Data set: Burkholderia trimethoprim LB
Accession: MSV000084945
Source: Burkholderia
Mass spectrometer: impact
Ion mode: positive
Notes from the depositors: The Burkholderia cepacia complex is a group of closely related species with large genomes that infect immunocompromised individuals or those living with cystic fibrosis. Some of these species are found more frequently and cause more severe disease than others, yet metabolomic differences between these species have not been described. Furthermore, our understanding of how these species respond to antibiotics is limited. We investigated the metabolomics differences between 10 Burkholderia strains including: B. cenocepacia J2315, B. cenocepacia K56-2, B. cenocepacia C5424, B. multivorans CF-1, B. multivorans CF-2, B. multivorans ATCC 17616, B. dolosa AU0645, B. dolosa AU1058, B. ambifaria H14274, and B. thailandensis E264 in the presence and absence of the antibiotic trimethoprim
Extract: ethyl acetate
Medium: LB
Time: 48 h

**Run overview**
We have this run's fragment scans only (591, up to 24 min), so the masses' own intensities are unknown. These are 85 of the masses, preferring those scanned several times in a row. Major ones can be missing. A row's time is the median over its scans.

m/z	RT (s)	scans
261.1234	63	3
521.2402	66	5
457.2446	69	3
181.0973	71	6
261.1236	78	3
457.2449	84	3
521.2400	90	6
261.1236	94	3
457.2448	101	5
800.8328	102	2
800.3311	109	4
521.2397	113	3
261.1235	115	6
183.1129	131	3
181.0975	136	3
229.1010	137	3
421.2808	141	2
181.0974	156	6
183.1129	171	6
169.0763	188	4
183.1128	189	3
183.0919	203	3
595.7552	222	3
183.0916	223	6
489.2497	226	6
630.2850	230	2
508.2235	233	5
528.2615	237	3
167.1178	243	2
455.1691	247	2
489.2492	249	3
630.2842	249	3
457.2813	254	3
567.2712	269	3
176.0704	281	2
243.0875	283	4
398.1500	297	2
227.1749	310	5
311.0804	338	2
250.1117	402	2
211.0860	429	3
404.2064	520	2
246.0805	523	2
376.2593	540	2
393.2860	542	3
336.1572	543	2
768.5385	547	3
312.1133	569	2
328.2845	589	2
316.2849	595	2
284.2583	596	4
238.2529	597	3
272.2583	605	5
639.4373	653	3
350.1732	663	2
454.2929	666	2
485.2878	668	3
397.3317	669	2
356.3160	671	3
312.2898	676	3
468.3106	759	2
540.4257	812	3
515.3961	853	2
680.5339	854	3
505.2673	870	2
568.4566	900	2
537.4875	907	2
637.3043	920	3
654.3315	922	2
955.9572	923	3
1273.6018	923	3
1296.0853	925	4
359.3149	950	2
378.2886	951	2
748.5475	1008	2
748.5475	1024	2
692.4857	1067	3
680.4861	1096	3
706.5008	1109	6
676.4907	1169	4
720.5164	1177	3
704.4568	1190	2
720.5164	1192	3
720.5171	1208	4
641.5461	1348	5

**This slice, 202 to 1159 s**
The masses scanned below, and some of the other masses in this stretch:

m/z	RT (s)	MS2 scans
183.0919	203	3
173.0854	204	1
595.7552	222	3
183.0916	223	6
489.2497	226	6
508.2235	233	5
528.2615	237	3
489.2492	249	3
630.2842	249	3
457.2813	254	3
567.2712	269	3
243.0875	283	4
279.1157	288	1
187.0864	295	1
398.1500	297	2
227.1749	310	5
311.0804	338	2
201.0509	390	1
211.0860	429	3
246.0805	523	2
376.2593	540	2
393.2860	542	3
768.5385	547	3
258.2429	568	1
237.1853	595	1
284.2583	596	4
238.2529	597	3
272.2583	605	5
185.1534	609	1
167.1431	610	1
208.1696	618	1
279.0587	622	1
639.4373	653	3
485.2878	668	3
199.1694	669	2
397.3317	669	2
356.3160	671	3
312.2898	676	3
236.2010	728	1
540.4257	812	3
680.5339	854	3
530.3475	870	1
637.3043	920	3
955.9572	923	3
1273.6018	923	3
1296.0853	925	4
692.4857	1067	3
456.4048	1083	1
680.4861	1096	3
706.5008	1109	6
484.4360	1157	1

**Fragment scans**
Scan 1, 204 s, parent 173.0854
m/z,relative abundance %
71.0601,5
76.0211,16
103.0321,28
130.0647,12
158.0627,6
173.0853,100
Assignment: Likely 3-N,3-N,5-N,5-N-tetramethyl-1,2,4-thiadiazole-3,5-diamine, CN(C)c1nsc(N(C)C)n1 (C6H12N4S, [M+H]+). Likely class: Organonitrogen compounds.
Peaks:
  71.0601 = C3H7N2+ (loss of C3H6N2S)
  76.0211 = C2H6NS+ (loss of C4H7N3)
  103.0321 = C3H7N2S+ (loss of C3H6N2)
  173.0853 = precursor
Chance of each structure for C6H12N4S [M+H]+:
  3-N,3-N,5-N,5-N-tetramethyl-1,2,4-thiadiazole-3,5-diamine, CN(C)c1nsc(N(C)C)n1 (0.74)
  none of these (0.26)

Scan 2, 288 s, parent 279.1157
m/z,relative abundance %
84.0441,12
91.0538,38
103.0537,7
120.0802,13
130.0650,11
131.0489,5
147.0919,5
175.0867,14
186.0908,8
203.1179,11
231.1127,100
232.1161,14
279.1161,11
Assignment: Likely formula C14H18N2O2S ([M+H]+, ion C14H19N2O2S+). Likely class: Carboxylic acids and derivatives.
Peaks:
  84.0441 = C4H6NO+ (loss of C10H13NOS)
  91.0538 = C7H7+ (loss of C7H12N2O2S)
  103.0537 = C8H7+ (loss of C6H12N2O2S)
  120.0802 = C8H10N+ (loss of C6H9NO2S)
  130.0650 = C9H8N+ (loss of C5H11NO2S)
  131.0489 = C9H7O+ (loss of C5H12N2OS)
  147.0919 = C9H11N2+ (loss of C5H8O2S)
  175.0867 = C10H11N2O+ (loss of C4H8OS)
  186.0908 = C12H12NO+ (loss of C2H7NOS)
  203.1179 = C12H15N2O+ (loss of C2H4OS)
  231.1127 = C13H15N2O2+ (loss of CH4S)
  279.1161 = precursor
Chance of each structure for C14H18N2O2S [M+H]+:
  3-benzyl-6-(2-methylsulfanylethyl)piperazine-2,5-dione, CSCCC1NC(=O)C(Cc2ccccc2)NC1=O (in silico) (0.21)
  none of these (0.79)

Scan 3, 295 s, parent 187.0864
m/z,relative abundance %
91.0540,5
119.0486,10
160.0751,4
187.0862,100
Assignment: Likely formula C11H10N2O ([M+H]+, ion C11H11N2O+).
Peaks:
  91.0540 = C7H7+ (loss of C4H4N2O)
  119.0486 = C8H7O+ (loss of C3H4N2)
  160.0751 = C10H10NO+ (loss of HCN)
  187.0862 = precursor
Chance of each structure for C11H10N2O [M+H]+:
  4,5-dihydro-1H-benzo[g]indazol-7-ol, Oc1ccc2c(c1)CCc1cn[nH]c1-2 (0.07)
  4,5-dihydro-1H-benzo[g]indazol-8-ol, Oc1ccc2c(c1)-c1[nH]ncc1CC2 (0.04)
  none of these (0.89)

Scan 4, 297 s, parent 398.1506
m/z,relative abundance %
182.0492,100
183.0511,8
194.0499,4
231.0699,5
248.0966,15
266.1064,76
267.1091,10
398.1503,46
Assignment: Tentatively 2-Methylthioribosyl-trans-zeatin, CSc1nc(NCC=C(C)CO)c2ncn(C3OC(CO)C(O)C3O)c2n1 (C16H23N5O5S, [M+H]+).
Peaks:
  182.0492 = C6H8N5S+
  231.0699 = C11H11N4S+ (loss of C5H13NO5)
  248.0966 = C11H14N5S+ (loss of C5H10O5)
  266.1064 = C11H16N5OS+ (loss of C5H8O4)
  398.1503 = precursor
Chance of each structure for C16H23N5O5S [M+H]+:
  2-Methylthioribosyl-trans-zeatin, CSc1nc(NCC=C(C)CO)c2ncn(C3OC(CO)C(O)C3O)c2n1 (0.70)
  none of these (0.30)

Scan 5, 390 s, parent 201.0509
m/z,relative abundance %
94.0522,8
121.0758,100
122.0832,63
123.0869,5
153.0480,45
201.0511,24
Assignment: Losses from the precursor: CH4S to 153.0480. Tentative formulas, best first: C8H13N2S2+ 0.55. Top candidate: [M+H]+ of C8H12N2S2. Assuming C8H13N2S2+: peaks explained: 153.0480 C7H9N2S+, 121.0758 C7H9N2+.

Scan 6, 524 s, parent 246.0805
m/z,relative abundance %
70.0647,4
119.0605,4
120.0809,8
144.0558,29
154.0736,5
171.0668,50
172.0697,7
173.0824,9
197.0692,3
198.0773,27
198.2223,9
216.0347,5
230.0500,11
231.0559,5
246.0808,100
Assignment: Likely formula C11H11N5S ([M+H]+, ion C11H12N5S+).
Peaks:
  70.0647 = C4H8N+ (loss of C7H4N4S)
  119.0605 = C7H7N2+ (loss of C4H5N3S)
  120.0809 = C8H10N+ (loss of C3H2N4S)
  144.0558 = C8H6N3+ (loss of C3H6N2S)
  171.0668 = C9H7N4+ (loss of C2H5NS)
  173.0824 = C9H9N4+ (loss of C2H3NS)
  198.0773 = C10H8N5+ (loss of CH4S)
  216.0347 = C9H6N5S+ (loss of C2H6)
  230.0500 = C10H8N5S+ (loss of CH4)
  246.0808 = precursor

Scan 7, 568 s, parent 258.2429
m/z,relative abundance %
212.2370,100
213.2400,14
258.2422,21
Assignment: Likely formula C15H31NO2 ([M+H]+, ion C15H32NO2+).
Peaks:
  212.2370 = C14H30N+ (loss of CH2O2)
  258.2422 = precursor
Chance of each structure for C15H31NO2 [M+H]+:
  2-aminopentadecanoic acid, CCCCCCCCCCCCCC(N)C(=O)O (0.14)
  none of these (0.86)

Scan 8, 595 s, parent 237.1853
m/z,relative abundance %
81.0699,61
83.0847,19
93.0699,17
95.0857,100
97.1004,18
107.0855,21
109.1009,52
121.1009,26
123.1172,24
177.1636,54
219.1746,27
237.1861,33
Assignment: Ion formula C15H25O2+; adduct and structure open.
Peaks:
  81.0699 = C6H9+ (loss of C9H16O2)
  83.0847 = C6H11+ (loss of C9H14O2)
  93.0699 = C7H9+ (loss of C8H16O2)
  95.0857 = C7H11+ (loss of C8H14O2)
  97.1004 = C7H13+ (loss of C8H12O2)
  107.0855 = C8H11+ (loss of C7H14O2)
  109.1009 = C8H13+ (loss of C7H12O2)
  121.1009 = C9H13+ (loss of C6H12O2)
  123.1172 = C9H15+ (loss of C6H10O2)
  177.1636 = C13H21+ (loss of C2H4O2)
  219.1746 = C15H23O+ (loss of H2O)
  237.1861 = precursor

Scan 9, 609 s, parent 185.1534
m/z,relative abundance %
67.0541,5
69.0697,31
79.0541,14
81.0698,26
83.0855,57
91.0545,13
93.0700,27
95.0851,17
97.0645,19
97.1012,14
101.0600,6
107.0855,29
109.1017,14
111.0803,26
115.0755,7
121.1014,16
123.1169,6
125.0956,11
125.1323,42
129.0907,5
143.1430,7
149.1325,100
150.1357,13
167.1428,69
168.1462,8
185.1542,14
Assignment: [M+H]+ of C11H20O2; a weak lead is delta-Undecalactone, CCCCCCC1CCCC(=O)O1 or something close to it. Likely class: Lactones.
Peaks:
  67.0541 = C5H7+ (loss of C6H14O2)
  69.0697 = C5H9+ (loss of C6H12O2)
  79.0541 = C6H7+
  81.0698 = C6H9+ (loss of C5H12O2)
  83.0855 = C6H11+ (loss of C5H10O2)
  91.0545 = C7H7+
  93.0700 = C7H9+
  95.0851 = C7H11+ (loss of C4H10O2)
  97.0645 = C6H9O+ (loss of C5H12O)
  97.1012 = C7H13+ (loss of C4H8O2)
  101.0600 = C5H9O2+ (loss of C6H12)
  107.0855 = C8H11+
  109.1017 = C8H13+ (loss of C3H8O2)
  111.0803 = C7H11O+ (loss of C4H10O)
  115.0755 = C6H11O2+ (loss of C5H10)
  121.1014 = C9H13+
  123.1169 = C9H15+ (loss of C2H6O2)
  125.0956 = C8H13O+ (loss of C3H8O)
  125.1323 = C9H17+ (loss of C2H4O2)
  129.0907 = C7H13O2+ (loss of C4H8)
  143.1430 = C9H19O+ (loss of C2H2O)
  149.1325 = C11H17+ (loss of 2 H2O)
  167.1428 = C11H19O+ (loss of H2O)
  185.1542 = precursor
Chance of each structure for C11H20O2 [M+H]+:
  delta-Undecalactone, CCCCCCC1CCCC(=O)O1 (0.50)
  CCCCCCC1(C)CCC(=O)O1 (0.11)
  5-Hexyl-4-methyldihydrofuran-2(3H)-one, CCCCCCC1OC(=O)CC1C (0.06)
  4-methyl-6-pentyloxan-2-one, CCCCCC1CC(C)CC(=O)O1 (0.05)
  4-octyloxetan-2-one, CCCCCCCCC1CC(=O)O1 (0.04)
  none of these (0.24)

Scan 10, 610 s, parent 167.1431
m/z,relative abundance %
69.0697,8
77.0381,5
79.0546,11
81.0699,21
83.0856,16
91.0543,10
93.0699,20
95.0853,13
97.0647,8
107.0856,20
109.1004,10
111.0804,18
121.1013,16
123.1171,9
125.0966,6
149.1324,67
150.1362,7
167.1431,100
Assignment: Comes out with scan 9, and together they fit one molecule, C11H20O2, as [M+H]+ there and [M+H-H2O]+ here. So this ion is probably C11H19O+.
Peaks:
  69.0697 = C5H9+ (loss of C6H10O)
  77.0381 = C6H5+
  79.0546 = C6H7+ (loss of C5H12O)
  81.0699 = C6H9+ (loss of C5H10O)
  83.0856 = C6H11+ (loss of C5H8O)
  91.0543 = C7H7+
  93.0699 = C7H9+ (loss of C4H10O)
  95.0853 = C7H11+ (loss of C4H8O)
  97.0647 = C6H9O+ (loss of C5H10)
  107.0856 = C8H11+ (loss of C3H8O)
  109.1004 = C8H13+ (loss of C3H6O)
  111.0804 = C7H11O+ (loss of C4H8)
  121.1013 = C9H13+ (loss of C2H6O)
  123.1171 = C9H15+ (loss of C2H4O)
  125.0966 = C8H13O+ (loss of C3H6)
  149.1324 = C11H17+ (loss of H2O)
  167.1431 = precursor

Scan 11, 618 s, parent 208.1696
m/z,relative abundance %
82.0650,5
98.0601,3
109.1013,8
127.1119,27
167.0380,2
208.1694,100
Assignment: Ion formula C13H22NO+; adduct and structure open.
Peaks:
  82.0650 = C5H8N+ (loss of C8H14O)
  98.0601 = C5H8NO+ (loss of C8H14)
  109.1013 = C8H13+ (loss of C5H9NO)
  127.1119 = C8H15O+ (loss of C5H7N)
  208.1694 = precursor

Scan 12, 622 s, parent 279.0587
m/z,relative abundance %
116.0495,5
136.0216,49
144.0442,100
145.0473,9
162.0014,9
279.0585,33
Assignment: Likely formula C16H10N2OS ([M+H]+, ion C16H11N2OS+).
Peaks:
  116.0495 = C8H6N+ (loss of C8H5NOS)
  136.0216 = C7H6NS+ (loss of C9H5NO)
  144.0442 = C9H6NO+ (loss of C7H5NS)
  279.0585 = precursor
Chance of each structure for C16H10N2OS [M+H]+:
  O=C(c1nc2ccccc2s1)c1c[nH]c2ccccc12 (in silico) (0.21)
  none of these (0.79)

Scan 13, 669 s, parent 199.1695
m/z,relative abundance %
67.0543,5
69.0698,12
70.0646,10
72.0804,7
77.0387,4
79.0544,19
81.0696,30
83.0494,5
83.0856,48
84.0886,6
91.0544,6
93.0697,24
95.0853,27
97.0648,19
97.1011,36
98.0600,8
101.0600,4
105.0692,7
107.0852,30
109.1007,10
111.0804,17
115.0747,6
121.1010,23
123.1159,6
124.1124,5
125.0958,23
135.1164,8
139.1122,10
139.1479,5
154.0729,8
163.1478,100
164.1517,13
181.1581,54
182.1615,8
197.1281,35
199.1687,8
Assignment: Precursor ion composition C12H23O2+; no structure assigned.
Peaks:
  67.0543 = C5H7+ (loss of C7H16O2)
  69.0698 = C5H9+ (loss of C7H14O2)
  77.0387 = C6H5+
  79.0544 = C6H7+
  81.0696 = C6H9+ (loss of C6H14O2)
  83.0494 = C5H7O+ (loss of C7H16O)
  83.0856 = C6H11+ (loss of C6H12O2)
  91.0544 = C7H7+
  93.0697 = C7H9+
  95.0853 = C7H11+ (loss of C5H12O2)
  97.0648 = C6H9O+ (loss of C6H14O)
  97.1011 = C7H13+ (loss of C5H10O2)
  101.0600 = C5H9O2+ (loss of C7H14)
  105.0692 = C8H9+
  107.0852 = C8H11+
  109.1007 = C8H13+ (loss of C4H10O2)
  111.0804 = C7H11O+ (loss of C5H12O)
  115.0747 = C6H11O2+ (loss of C6H12)
  121.1010 = C9H13+
  123.1159 = C9H15+ (loss of C3H8O2)
  125.0958 = C8H13O+ (loss of C4H10O)
  135.1164 = C10H15+
  139.1122 = C9H15O+ (loss of C3H8O)
  139.1479 = C10H19+ (loss of C2H4O2)
  163.1478 = C12H19+ (loss of 2 H2O)
  181.1581 = C12H21O+ (loss of H2O)
  199.1687 = precursor

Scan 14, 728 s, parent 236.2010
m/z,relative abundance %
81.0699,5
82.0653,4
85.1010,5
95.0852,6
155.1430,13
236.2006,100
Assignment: Ion formula C15H26NO+; adduct and structure open.
Peaks:
  81.0699 = C6H9+ (loss of C9H17NO)
  82.0653 = C5H8N+ (loss of C10H18O)
  85.1010 = C6H13+ (loss of C9H13NO)
  95.0852 = C7H11+ (loss of C8H15NO)
  155.1430 = C10H19O+ (loss of C5H7N)
  236.2006 = precursor

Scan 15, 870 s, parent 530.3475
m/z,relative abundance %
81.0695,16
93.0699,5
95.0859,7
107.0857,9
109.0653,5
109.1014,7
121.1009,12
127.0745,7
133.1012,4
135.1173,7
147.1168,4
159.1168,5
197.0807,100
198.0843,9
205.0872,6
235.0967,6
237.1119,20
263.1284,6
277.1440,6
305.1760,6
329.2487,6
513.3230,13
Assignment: Likely formula C31H44O6 ([M+NH4]+, ion C31H48NO6+).
Peaks:
  81.0695 = C6H9+
  93.0699 = C7H9+
  95.0859 = C7H11+
  107.0857 = C8H11+
  109.0653 = C7H9O+
  109.1014 = C8H13+
  121.1009 = C9H13+
  127.0745 = C7H11O2+
  133.1012 = C10H13+
  135.1173 = C10H15+
  147.1168 = C11H15+
  159.1168 = C12H15+
  197.0807 = C10H13O4+
  235.0967 = C13H15O4+
  237.1119 = C13H17O4+
  263.1284 = C15H19O4+
  277.1440 = C16H21O4+
  329.2487 = C22H33O2+
  513.3230 = C31H45O6+ (loss of NH3)

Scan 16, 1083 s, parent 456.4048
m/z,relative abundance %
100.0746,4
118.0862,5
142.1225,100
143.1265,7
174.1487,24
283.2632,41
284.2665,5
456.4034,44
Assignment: Ion formula probably C27H54NO4+.
Peaks:
  118.0862 = C5H12NO2+
  142.1225 = C8H16NO+
  174.1487 = C9H20NO2+
  283.2632 = C18H35O2+ (loss of C9H19NO2)
  456.4034 = precursor

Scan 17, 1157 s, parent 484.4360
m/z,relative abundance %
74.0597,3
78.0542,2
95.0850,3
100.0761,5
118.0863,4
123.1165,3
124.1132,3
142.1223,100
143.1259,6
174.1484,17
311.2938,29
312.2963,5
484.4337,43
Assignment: Ion formula probably C29H58NO4+. Likely class: Fatty Acyls.
Peaks:
  100.0761 = C5H10NO+
  142.1223 = C8H16NO+
  174.1484 = C9H20NO2+
  311.2938 = C20H39O2+ (loss of C9H19NO2)
  484.4337 = precursor

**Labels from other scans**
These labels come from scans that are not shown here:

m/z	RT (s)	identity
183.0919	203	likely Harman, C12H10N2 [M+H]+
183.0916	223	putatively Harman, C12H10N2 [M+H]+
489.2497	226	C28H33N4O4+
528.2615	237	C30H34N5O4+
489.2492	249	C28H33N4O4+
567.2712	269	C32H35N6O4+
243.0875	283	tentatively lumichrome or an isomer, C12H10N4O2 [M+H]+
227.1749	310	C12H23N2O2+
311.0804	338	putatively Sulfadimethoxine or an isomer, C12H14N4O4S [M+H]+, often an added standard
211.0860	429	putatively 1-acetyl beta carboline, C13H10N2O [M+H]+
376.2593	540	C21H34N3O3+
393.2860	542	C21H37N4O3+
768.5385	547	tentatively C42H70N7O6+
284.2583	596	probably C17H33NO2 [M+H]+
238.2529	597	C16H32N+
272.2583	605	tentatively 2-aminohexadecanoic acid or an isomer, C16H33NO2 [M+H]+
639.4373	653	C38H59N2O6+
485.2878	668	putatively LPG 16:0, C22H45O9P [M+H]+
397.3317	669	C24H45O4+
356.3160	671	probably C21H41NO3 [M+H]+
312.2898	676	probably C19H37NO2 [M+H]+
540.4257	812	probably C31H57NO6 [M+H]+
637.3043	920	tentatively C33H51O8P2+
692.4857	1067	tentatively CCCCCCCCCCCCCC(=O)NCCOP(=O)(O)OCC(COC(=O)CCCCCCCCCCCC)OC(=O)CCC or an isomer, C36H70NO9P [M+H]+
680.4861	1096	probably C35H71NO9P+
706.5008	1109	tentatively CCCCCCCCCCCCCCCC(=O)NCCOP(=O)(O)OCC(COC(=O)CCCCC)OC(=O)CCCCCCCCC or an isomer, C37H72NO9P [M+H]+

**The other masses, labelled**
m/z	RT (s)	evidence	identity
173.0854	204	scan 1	likely 3-N,3-N,5-N,5-N-tetramethyl-1,2,4-thiadiazole-3,5-diamine, C6H12N4S [M+H]+
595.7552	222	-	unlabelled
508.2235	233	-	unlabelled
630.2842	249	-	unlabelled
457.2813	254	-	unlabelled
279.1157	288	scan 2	probably C14H18N2O2S [M+H]+
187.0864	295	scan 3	probably C11H10N2O [M+H]+
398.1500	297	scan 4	tentatively 2-Methylthioribosyl-trans-zeatin, C16H23N5O5S [M+H]+
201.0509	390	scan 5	unlabelled
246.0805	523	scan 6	probably C11H11N5S [M+H]+
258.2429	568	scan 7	probably C15H31NO2 [M+H]+
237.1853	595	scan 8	C15H25O2+
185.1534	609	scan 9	tentatively delta-Undecalactone or an isomer, C11H20O2 [M+H]+
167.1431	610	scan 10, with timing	probably [M+H-H2O]+ of the molecule that gives 185.1534 (tentatively delta-Undecalactone or an isomer)
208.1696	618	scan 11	C13H22NO+
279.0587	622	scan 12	probably C16H10N2OS [M+H]+
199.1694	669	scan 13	C12H23O2+
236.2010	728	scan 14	C15H26NO+
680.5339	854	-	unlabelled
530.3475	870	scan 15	probably C31H44O6 [M+NH4]+
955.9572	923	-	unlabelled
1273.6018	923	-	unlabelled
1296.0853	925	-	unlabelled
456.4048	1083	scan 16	tentatively C27H54NO4+
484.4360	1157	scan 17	tentatively C29H58NO4+

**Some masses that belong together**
- At 609 s, 2 masses probably come from one molecule, tentatively delta-Undecalactone or an isomer (C11H20O2): 185.1534 [M+H]+ and 167.1431 [M+H-H2O]+.